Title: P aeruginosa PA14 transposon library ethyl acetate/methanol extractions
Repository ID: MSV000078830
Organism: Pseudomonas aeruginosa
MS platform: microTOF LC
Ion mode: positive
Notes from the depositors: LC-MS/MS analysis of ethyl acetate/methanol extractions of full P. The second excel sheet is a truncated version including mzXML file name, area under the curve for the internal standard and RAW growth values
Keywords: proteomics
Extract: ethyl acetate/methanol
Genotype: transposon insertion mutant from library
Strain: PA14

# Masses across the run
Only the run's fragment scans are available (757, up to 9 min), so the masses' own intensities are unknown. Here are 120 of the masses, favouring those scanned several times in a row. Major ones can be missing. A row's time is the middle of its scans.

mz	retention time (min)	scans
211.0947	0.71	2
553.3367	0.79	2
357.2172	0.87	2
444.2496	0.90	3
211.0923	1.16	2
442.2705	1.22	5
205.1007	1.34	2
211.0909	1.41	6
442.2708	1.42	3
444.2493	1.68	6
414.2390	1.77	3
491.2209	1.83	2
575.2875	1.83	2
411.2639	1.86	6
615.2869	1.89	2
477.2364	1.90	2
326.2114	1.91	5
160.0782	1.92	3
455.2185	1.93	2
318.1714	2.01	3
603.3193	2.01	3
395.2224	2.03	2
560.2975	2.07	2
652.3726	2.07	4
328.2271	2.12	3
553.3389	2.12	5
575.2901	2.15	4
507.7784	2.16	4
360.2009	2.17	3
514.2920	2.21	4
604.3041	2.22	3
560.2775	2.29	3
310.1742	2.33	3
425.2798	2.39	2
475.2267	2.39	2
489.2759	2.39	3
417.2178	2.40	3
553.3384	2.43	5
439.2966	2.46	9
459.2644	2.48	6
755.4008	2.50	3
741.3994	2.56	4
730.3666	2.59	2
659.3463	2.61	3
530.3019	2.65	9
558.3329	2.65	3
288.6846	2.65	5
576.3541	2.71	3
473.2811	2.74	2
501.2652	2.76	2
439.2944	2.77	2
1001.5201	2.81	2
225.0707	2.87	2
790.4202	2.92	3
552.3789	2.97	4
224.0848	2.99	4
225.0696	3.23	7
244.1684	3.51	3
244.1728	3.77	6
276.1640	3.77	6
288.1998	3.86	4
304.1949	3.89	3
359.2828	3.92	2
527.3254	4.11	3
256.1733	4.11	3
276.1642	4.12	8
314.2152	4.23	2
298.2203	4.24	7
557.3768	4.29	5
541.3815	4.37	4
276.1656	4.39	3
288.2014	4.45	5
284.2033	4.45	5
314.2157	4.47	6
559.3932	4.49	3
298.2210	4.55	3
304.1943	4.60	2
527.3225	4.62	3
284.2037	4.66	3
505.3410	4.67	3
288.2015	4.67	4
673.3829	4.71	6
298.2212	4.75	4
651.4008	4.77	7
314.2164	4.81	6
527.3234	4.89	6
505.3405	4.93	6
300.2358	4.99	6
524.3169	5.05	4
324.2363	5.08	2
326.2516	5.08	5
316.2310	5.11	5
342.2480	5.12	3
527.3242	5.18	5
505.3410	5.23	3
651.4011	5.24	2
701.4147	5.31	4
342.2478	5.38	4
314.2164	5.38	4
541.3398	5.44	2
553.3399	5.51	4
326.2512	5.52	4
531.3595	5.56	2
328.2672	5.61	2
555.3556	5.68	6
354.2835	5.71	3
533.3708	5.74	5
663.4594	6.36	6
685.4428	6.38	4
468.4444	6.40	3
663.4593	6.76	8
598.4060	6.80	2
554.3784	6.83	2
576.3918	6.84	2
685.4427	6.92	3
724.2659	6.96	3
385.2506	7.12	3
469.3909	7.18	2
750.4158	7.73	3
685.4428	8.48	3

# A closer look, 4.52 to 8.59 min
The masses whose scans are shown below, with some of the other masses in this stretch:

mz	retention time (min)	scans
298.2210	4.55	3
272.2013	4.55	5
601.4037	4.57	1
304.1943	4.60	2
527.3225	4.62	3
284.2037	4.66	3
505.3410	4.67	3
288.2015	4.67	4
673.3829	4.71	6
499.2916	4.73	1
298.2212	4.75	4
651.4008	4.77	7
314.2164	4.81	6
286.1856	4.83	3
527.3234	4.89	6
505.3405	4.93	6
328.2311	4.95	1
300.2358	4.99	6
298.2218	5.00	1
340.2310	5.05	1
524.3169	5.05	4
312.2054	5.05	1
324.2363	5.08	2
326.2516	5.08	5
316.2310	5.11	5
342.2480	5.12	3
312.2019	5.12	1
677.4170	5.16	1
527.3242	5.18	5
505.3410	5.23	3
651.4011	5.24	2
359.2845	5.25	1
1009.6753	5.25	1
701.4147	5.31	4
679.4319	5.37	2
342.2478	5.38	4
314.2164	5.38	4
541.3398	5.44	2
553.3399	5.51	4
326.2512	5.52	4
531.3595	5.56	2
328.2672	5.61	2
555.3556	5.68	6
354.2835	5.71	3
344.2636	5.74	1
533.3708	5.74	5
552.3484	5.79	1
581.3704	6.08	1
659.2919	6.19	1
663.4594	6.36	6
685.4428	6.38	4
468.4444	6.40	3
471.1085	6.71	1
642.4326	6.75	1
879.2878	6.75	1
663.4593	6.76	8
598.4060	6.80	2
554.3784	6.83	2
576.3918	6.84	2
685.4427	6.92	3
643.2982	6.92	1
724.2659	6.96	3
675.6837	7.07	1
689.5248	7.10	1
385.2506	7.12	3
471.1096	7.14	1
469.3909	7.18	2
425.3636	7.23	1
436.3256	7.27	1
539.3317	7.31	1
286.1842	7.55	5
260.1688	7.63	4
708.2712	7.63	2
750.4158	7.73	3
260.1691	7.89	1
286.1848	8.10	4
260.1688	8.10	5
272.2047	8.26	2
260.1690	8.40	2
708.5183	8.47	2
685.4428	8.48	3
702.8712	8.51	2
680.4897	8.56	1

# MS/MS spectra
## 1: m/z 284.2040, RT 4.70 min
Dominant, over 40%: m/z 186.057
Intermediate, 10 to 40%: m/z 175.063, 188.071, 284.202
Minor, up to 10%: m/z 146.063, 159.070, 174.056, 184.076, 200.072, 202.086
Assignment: Tentative composition C19H26NO+. A better scan would help confirm this. Much of the strong signal is not assigned to this ion.

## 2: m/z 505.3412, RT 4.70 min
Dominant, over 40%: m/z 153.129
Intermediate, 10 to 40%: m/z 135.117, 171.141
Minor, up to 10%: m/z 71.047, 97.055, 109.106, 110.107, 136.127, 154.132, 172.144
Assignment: Likely Rha-C10-C10, CCCCCCCC(CC(=O)O)OC(=O)CC(CCCCCCC)OC1OC(C)C(O)C(O)C1O or a close isomer (C26H48O9, [M+H]+). (p = 0.76). Class: Fatty Acyls.
Peak formulas, by exact mass:
- 153.129 C10H17O+
- 135.117 C10H15+

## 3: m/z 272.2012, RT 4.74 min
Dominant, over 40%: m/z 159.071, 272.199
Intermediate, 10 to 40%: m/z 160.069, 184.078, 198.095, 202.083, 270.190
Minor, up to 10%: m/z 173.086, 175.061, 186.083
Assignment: Tentative composition C18H26NO+. A better scan would help confirm this. Much of the strong signal is not assigned to this ion.

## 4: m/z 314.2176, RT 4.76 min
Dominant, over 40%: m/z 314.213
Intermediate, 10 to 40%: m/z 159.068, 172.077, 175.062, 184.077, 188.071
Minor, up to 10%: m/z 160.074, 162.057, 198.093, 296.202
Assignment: Likely calcium adduct ion: CaC17H33NNa+. (p = 0.66)

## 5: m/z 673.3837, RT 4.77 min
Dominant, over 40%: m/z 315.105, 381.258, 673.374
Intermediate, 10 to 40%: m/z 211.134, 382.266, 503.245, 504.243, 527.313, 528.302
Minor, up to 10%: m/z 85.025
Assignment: Tentatively Rha-Rha-C10-C10, CCCCCCCC(CC(=O)O)OC(=O)CC(CCCCCCC)OC1OC(C)C(O)C(O)C1OC1OC(C)C(O)C(O)C1O or a related isomer (C32H58O13, [M+Na]+). (p = 0.62). Class: Fatty Acyls.
Peak formulas, by exact mass:
- 673.374 precursor
- 527.313 C26H48NaO9+ (loss of C6H10O4)
- 381.258 C20H38NaO5+
- 211.134 C12H19O3+
- 85.025 C2H6NaO2+

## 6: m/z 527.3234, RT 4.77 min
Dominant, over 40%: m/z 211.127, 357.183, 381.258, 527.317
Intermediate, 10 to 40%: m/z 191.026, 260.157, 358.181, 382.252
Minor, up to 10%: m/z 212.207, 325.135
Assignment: Ion formula C26H48NaO9+; adduct and structure open. A better scan would help confirm this.

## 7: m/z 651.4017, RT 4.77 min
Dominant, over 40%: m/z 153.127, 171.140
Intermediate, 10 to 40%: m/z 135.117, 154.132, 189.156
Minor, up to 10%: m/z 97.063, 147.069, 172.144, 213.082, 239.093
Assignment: Elutes with scan 5, and the two masses fit one molecule, C32H58O13, as [M+Na]+ there and [M+H]+ here. That would make the ion C32H59O13+.

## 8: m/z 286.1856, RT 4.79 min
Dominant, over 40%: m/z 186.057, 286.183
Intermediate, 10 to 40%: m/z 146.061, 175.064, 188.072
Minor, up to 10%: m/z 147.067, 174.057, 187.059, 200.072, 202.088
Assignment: Likely calcium adduct ion: CaC17H28N+. (p = 0.81)

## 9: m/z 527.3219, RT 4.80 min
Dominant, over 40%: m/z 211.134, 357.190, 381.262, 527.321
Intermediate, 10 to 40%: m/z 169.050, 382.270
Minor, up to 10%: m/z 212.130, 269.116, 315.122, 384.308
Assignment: Likely Rha-C10-C10, CCCCCCCC(CC(=O)O)OC(=O)CC(CCCCCCC)OC1OC(C)C(O)C(O)C1O or a close isomer (C26H48O9, [M+Na]+). (p = 0.77). Class: Fatty Acyls.
Peak formulas, by exact mass:
- 527.321 precursor
- 381.262 C20H38NaO5+ (loss of C6H10O4)
- 211.134 C12H19O3+
- 169.050 C8H9O4+

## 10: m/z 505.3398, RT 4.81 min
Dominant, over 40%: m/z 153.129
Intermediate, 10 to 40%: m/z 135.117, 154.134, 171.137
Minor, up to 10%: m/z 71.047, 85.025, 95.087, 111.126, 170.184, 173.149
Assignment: Elutes with scan 9, and together they fit one molecule, C26H48O9, as [M+Na]+ there and [M+H]+ here. Likely Rha-C10-C10, CCCCCCCC(CC(=O)O)OC(=O)CC(CCCCCCC)OC1OC(C)C(O)C(O)C1O or a close isomer (C26H48O9, [M+H]+). (p = 0.77). Class: Fatty Acyls.
Peak formulas, by exact mass:
- 171.137 C10H19O2+
- 153.129 C10H17O+
- 135.117 C10H15+
- 95.087 C7H11+

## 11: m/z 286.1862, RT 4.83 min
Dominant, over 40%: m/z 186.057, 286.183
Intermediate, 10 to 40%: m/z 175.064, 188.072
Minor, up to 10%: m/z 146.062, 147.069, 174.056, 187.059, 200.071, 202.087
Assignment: Likely calcium adduct ion: CaC15H29NNa+. (p = 0.79)

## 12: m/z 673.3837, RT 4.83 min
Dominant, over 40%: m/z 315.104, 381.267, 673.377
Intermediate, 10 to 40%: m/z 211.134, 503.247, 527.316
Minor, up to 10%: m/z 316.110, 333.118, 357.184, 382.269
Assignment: Tentatively Rha-Rha-C10-C10, CCCCCCCC(CC(=O)O)OC(=O)CC(CCCCCCC)OC1OC(C)C(O)C(O)C1OC1OC(C)C(O)C(O)C1O or a related isomer (C32H58O13, [M+Na]+). (p = 0.62). Class: Fatty Acyls.
Peak formulas, by exact mass:
- 673.377 precursor
- 527.316 C26H48NaO9+ (loss of C6H10O4)
- 381.267 C22H37O5+
- 211.134 C12H19O3+

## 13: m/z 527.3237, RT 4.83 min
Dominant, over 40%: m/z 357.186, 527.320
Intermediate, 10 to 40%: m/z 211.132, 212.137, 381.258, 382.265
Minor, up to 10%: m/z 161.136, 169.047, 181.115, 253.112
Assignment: Tentatively Rha-C10-C10, CCCCCCCC(CC(=O)O)OC(=O)CC(CCCCCCC)OC1OC(C)C(O)C(O)C1O or a related isomer (C26H48O9, [M+Na]+). (p = 0.58).
Peak formulas, by exact mass:
- 527.320 precursor
- 381.258 C20H38NaO5+ (loss of C6H10O4)
- 357.186 C16H30NaO7+ (loss of C10H18O2)
- 169.047 C6H10NaO4+
Ranked candidates for C26H48O9 [M+Na]+:
- Rha-C10-C10, CCCCCCCC(CC(=O)O)OC(=O)CC(CCCCCCC)OC1OC(C)C(O)C(O)C1O, p=45%
- other, p=55%

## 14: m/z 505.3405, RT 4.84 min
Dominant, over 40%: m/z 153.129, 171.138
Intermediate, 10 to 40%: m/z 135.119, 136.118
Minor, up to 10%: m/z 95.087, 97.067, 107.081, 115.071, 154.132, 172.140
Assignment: Elutes with scan 9, and together they fit one molecule, C26H48O9, as [M+Na]+ there and [M+H]+ here. Tentatively Rha-C10-C10, CCCCCCCC(CC(=O)O)OC(=O)CC(CCCCCCC)OC1OC(C)C(O)C(O)C1O or a related isomer (C26H48O9, [M+H]+). A better scan would help confirm this. (p = 0.64).
Peak formulas, by exact mass:
- 171.138 C10H19O2+
- 153.129 C10H17O+
- 95.087 C7H11+

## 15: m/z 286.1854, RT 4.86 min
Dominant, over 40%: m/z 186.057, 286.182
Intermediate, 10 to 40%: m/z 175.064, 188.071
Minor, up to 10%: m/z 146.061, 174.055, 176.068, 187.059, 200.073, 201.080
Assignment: Likely calcium adduct ion: CaC15H29NNa+. (p = 0.79)

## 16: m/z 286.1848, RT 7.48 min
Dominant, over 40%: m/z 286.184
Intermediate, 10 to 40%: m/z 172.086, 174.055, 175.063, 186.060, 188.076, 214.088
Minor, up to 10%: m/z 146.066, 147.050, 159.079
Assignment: Likely calcium adduct ion: CaC15H29NNa+. A better scan would help confirm this. (p = 0.73)

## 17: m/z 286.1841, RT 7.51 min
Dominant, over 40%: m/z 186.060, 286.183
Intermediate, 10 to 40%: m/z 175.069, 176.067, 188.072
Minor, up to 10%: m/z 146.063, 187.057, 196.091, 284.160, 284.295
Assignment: Tentative composition C18H24NO2+. A better scan would help confirm this.

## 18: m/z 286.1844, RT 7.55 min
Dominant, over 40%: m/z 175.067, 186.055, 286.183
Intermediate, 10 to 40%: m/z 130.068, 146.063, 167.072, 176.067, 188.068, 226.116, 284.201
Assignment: Likely calcium adduct ion: CaC15H29NNa+. A better scan would help confirm this. (p = 0.70)

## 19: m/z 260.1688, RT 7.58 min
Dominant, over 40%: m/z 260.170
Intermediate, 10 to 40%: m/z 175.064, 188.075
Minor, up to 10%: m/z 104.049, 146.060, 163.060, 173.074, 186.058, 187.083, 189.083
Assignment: Likely calcium adduct ion: CaC15H26N+. A better scan would help confirm this. (p = 0.71)

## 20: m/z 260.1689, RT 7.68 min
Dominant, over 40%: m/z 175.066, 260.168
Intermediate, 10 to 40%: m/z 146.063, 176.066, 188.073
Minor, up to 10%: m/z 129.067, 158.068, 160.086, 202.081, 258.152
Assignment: Likely calcium adduct ion: CaC15H26N+. A better scan would help confirm this. (p = 0.70)

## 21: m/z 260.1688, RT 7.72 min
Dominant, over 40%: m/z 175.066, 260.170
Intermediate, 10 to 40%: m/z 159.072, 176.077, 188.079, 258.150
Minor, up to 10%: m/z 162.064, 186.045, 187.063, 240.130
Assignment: Likely calcium adduct ion: CaC15H26N+. A better scan would help confirm this. (p = 0.68)

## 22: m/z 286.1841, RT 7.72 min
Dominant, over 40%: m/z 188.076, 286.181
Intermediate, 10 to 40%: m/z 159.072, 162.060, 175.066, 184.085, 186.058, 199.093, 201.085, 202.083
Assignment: Tentative composition C18H24NO2+. A better scan would help confirm this. Much of the strong signal is not assigned to this ion.

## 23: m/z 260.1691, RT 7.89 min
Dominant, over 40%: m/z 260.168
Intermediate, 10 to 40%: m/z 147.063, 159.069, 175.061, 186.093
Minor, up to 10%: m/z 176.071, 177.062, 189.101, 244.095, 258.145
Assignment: Likely calcium adduct ion: CaC15H26N+. A better scan would help confirm this. (p = 0.64)

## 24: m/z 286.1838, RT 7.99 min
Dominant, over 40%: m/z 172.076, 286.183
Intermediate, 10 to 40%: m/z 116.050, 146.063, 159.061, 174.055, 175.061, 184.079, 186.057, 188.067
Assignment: Tentative composition C18H24NO2+. A better scan would help confirm this.

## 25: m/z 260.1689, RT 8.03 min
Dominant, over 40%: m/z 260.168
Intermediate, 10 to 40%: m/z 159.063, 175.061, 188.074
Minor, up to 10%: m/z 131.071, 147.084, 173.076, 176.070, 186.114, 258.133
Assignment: Likely calcium adduct ion: CaC15H26N+. A better scan would help confirm this. (p = 0.68)

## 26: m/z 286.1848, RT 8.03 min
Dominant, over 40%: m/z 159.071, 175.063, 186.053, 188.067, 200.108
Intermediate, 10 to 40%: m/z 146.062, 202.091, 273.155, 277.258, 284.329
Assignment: Likely calcium adduct ion: CaC15H29NNa+. A better scan would help confirm this. (p = 0.71)

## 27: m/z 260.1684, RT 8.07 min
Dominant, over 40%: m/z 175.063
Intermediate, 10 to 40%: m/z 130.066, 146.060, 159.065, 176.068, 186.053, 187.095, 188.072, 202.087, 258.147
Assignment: Ion C16H22NO2+, likely [M+H]+ of C16H21NO2; structure open. (p = 0.73).
Peak formulas, by exact mass:
- 202.087 C12H12NO2+ (loss of C4H10)
- 188.072 C11H10NO2+ (loss of C5H12)
- 146.060 C9H8NO+ (loss of C7H14O)
- 130.066 C9H8N+ (loss of C7H14O2)
Ranked candidates for C16H21NO2 [M+H]+:
- 2-heptyl-3-hydroxy-4(1H)-Quinolone, CCCCCCCc1nc2ccccc2c(O)c1O, p=24%
- other, p=76%

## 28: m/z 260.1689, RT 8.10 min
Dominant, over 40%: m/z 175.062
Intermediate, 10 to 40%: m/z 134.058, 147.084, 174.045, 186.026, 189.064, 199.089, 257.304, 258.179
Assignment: Likely calcium adduct ion: CaC15H26N+. A better scan would help confirm this. (p = 0.70)

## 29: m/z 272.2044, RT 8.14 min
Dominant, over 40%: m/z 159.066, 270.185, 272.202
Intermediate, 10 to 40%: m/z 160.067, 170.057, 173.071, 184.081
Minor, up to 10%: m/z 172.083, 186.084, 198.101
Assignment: Tentative composition C18H26NO+. A better scan would help confirm this.

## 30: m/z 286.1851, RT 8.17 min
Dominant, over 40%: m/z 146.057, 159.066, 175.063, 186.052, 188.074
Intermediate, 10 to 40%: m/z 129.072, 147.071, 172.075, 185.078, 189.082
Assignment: Likely calcium adduct ion: CaC15H29NNa+. A better scan would help confirm this. (p = 0.70)

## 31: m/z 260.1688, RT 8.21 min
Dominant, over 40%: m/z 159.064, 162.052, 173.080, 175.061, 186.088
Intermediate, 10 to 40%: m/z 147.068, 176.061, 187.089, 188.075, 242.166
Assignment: Likely calcium adduct ion: CaC15H26N+. A better scan would help confirm this. (p = 0.66)

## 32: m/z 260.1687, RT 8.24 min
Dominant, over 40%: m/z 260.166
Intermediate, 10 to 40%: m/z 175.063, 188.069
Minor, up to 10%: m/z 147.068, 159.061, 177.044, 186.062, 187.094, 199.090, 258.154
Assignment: Likely calcium adduct ion: CaC15H26N+. A better scan would help confirm this. (p = 0.71)

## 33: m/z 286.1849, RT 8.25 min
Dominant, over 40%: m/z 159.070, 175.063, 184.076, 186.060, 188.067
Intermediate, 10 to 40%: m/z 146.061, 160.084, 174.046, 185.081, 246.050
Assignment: Likely calcium adduct ion: CaC15H29NNa+. A better scan would help confirm this. (p = 0.72)

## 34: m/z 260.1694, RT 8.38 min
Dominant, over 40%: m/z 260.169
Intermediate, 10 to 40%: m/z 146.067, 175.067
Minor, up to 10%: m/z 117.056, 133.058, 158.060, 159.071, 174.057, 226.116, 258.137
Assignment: Likely calcium adduct ion: CaC15H26N+. A better scan would help confirm this. (p = 0.67)

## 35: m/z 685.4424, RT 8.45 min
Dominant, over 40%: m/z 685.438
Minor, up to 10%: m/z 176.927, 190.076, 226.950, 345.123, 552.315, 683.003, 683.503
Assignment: Ion formula C42H63NaO4P+; adduct and structure open. Another ion of the same compound would help confirm this.

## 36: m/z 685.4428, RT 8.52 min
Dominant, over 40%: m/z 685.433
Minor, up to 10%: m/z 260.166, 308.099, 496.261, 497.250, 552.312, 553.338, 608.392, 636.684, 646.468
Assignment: Tentative composition C42H63NaO4P+. Another ion of the same compound would help confirm this.

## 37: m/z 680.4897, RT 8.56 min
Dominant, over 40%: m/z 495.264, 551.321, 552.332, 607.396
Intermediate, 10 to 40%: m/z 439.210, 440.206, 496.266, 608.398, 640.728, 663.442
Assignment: [M+NH4]+ of C42H63O4P; best candidate, uncertain: Tris(2,4-di-tert-butylphenyl)phosphate, CC(C)(C)c1ccc(OP(=O)(Oc2ccc(C(C)(C)C)cc2C(C)(C)C)Oc2ccc(C(C)(C)C)cc2C(C)(C)C)c(C(C)(C)C)c1. A better scan would help confirm this. (p = 0.65).
Peak formulas, by exact mass:
- 607.396 C38H56O4P+ (loss of C4H11N)
- 495.264 C30H40O4P+ (loss of C12H27N)
Ranked candidates for C42H63O4P [M+NH4]+:
- Tris(2,4-di-tert-butylphenyl)phosphate, CC(C)(C)c1ccc(OP(=O)(Oc2ccc(C(C)(C)C)cc2C(C)(C)C)Oc2ccc(C(C)(C)C)cc2C(C)(C)C)c(C(C)(C)C)c1, p=65%
- other, p=35%

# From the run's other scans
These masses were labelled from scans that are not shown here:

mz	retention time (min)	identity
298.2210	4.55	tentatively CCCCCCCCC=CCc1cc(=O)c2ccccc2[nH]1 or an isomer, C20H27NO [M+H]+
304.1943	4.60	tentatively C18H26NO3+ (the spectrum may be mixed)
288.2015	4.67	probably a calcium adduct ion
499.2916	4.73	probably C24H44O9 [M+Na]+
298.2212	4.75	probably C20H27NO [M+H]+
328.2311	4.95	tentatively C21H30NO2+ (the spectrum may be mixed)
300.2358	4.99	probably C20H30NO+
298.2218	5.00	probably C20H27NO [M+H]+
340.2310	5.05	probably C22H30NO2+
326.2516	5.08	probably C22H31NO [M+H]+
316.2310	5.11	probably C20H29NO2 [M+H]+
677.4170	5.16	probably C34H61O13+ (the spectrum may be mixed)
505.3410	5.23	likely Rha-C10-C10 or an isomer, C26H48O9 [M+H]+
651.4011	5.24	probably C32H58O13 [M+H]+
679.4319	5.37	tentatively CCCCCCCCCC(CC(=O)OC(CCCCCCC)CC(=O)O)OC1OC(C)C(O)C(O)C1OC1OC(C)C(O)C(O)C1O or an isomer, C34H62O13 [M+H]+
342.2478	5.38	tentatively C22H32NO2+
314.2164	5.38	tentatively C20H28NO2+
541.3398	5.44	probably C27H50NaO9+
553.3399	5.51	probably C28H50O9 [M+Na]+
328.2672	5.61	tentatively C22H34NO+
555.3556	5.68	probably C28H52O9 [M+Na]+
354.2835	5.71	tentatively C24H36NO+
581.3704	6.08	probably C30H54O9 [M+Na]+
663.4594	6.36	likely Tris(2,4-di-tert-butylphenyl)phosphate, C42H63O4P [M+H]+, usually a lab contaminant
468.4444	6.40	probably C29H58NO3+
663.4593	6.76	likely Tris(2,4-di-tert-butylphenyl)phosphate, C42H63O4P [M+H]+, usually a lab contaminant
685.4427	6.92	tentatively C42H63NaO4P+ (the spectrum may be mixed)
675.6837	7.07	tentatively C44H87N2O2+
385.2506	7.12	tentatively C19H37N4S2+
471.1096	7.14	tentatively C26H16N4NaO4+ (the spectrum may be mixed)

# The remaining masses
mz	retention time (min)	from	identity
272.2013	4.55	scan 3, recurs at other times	tentatively C18H26NO+ (the spectrum may be mixed) (perhaps background, or a peak's tail)
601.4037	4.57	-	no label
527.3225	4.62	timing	probably [M+Na]+ of the molecule that gives 505.3410 (likely Rha-C10-C10 or an isomer)
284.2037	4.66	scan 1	tentatively C19H26NO+ (the spectrum may be mixed)
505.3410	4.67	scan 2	likely Rha-C10-C10 or an isomer, C26H48O9 [M+H]+
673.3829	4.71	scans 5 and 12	tentatively Rha-Rha-C10-C10 or an isomer, C32H58O13 [M+Na]+
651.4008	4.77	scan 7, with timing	probably [M+H]+ of the molecule that gives 673.3829 (tentatively Rha-Rha-C10-C10 or an isomer)
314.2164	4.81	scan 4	probably a calcium adduct ion
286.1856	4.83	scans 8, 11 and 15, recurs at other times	probably a calcium adduct ion (perhaps background, or a peak's tail)
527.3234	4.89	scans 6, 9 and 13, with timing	probably [M+Na]+ of the molecule that gives 505.3405 (likely Rha-C10-C10 or an isomer)
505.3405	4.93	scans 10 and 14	likely Rha-C10-C10 or an isomer, C26H48O9 [M+H]+
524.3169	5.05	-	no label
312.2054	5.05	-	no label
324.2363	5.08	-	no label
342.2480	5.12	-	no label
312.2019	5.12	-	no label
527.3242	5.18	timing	probably [M+Na]+ of the molecule that gives 505.3410 (likely Rha-C10-C10 or an isomer)
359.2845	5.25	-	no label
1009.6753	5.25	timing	probably [2M+H]+ of the molecule that gives 505.3410 (likely Rha-C10-C10 or an isomer)
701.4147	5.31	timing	probably [M+Na]+ of the molecule that gives 679.4319 (C34H62O13)
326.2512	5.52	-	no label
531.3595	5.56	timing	probably [M+H]+ of the molecule that gives 553.3399 (C28H50O9)
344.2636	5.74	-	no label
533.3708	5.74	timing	probably [M+H]+ of the molecule that gives 555.3556 (C28H52O9)
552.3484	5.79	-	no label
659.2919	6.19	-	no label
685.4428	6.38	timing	probably [M+Na]+ of the molecule that gives 663.4594 (likely Tris(2,4-di-tert-butylphenyl)phosphate), usually a lab contaminant
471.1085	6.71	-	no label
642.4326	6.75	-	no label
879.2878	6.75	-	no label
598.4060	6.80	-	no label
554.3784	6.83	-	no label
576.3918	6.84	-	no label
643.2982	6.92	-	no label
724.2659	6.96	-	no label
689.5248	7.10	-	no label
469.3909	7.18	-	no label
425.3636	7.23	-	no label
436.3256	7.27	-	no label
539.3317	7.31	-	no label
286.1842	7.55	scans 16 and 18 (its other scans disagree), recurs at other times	probably a calcium adduct ion (perhaps background, or a peak's tail)
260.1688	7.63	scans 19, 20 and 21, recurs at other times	probably a calcium adduct ion (perhaps background, or a peak's tail)
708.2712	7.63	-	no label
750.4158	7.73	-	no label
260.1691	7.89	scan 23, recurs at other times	probably a calcium adduct ion (perhaps background, or a peak's tail)
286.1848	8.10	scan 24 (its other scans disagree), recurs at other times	tentatively C18H24NO2+ (perhaps background, or a peak's tail)
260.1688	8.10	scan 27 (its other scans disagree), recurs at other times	probably C16H21NO2 [M+H]+ (perhaps background, or a peak's tail)
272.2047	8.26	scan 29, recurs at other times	tentatively C18H26NO+ (perhaps background, or a peak's tail)
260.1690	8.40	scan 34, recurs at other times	probably a calcium adduct ion (perhaps background, or a peak's tail)
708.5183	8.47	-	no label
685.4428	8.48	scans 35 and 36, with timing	probably [M+Na]+ of the molecule that gives 680.4897 (tentatively Tris(2,4-di-tert-butylphenyl)phosphate), usually a lab contaminant
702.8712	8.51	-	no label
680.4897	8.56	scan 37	tentatively Tris(2,4-di-tert-butylphenyl)phosphate, C42H63O4P [M+NH4]+, usually a lab contaminant

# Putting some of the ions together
- At 4.67 min, 2 masses probably come from one molecule, likely Rha-C10-C10 or an isomer (C26H48O9): 505.3410 [M+H]+ and 527.3225 [M+Na]+.
- At 4.71 min, 2 masses probably come from one molecule, tentatively Rha-Rha-C10-C10 or an isomer (C32H58O13): 673.3829 [M+Na]+ and 651.4008 [M+H]+.
- At 4.93 min, 2 masses probably come from one molecule, likely Rha-C10-C10 or an isomer (C26H48O9): 505.3405 [M+H]+ and 527.3234 [M+Na]+.
- At 5.23 min, 3 masses probably come from one molecule, likely Rha-C10-C10 or an isomer (C26H48O9): 505.3410 [M+H]+, 527.3242 [M+Na]+ and 1009.6753 [2M+H]+.
- At 5.37 min, 2 masses probably come from one molecule, tentatively CCCCCCCCCC(CC(=O)OC(CCCCCCC)CC(=O)O)OC1OC(C)C(O)C(O)C1OC1OC(C)C(O)C(O)C1O or an isomer (C34H62O13): 679.4319 [M+H]+ and 701.4147 [M+Na]+.
- At 5.51 min, 2 masses probably come from one molecule, C28H50O9: 553.3399 [M+Na]+ and 531.3595 [M+H]+.
- At 5.68 min, 2 masses probably come from one molecule, C28H52O9: 555.3556 [M+Na]+ and 533.3708 [M+H]+.
- At 6.36 min, 2 masses probably come from one molecule, likely Tris(2,4-di-tert-butylphenyl)phosphate (C42H63O4P), usually a lab contaminant: 663.4594 [M+H]+ and 685.4428 [M+Na]+.
- At 8.56 min, 2 masses probably come from one molecule, tentatively Tris(2,4-di-tert-butylphenyl)phosphate (C42H63O4P), usually a lab contaminant: 680.4897 [M+NH4]+ and 685.4428 [M+Na]+.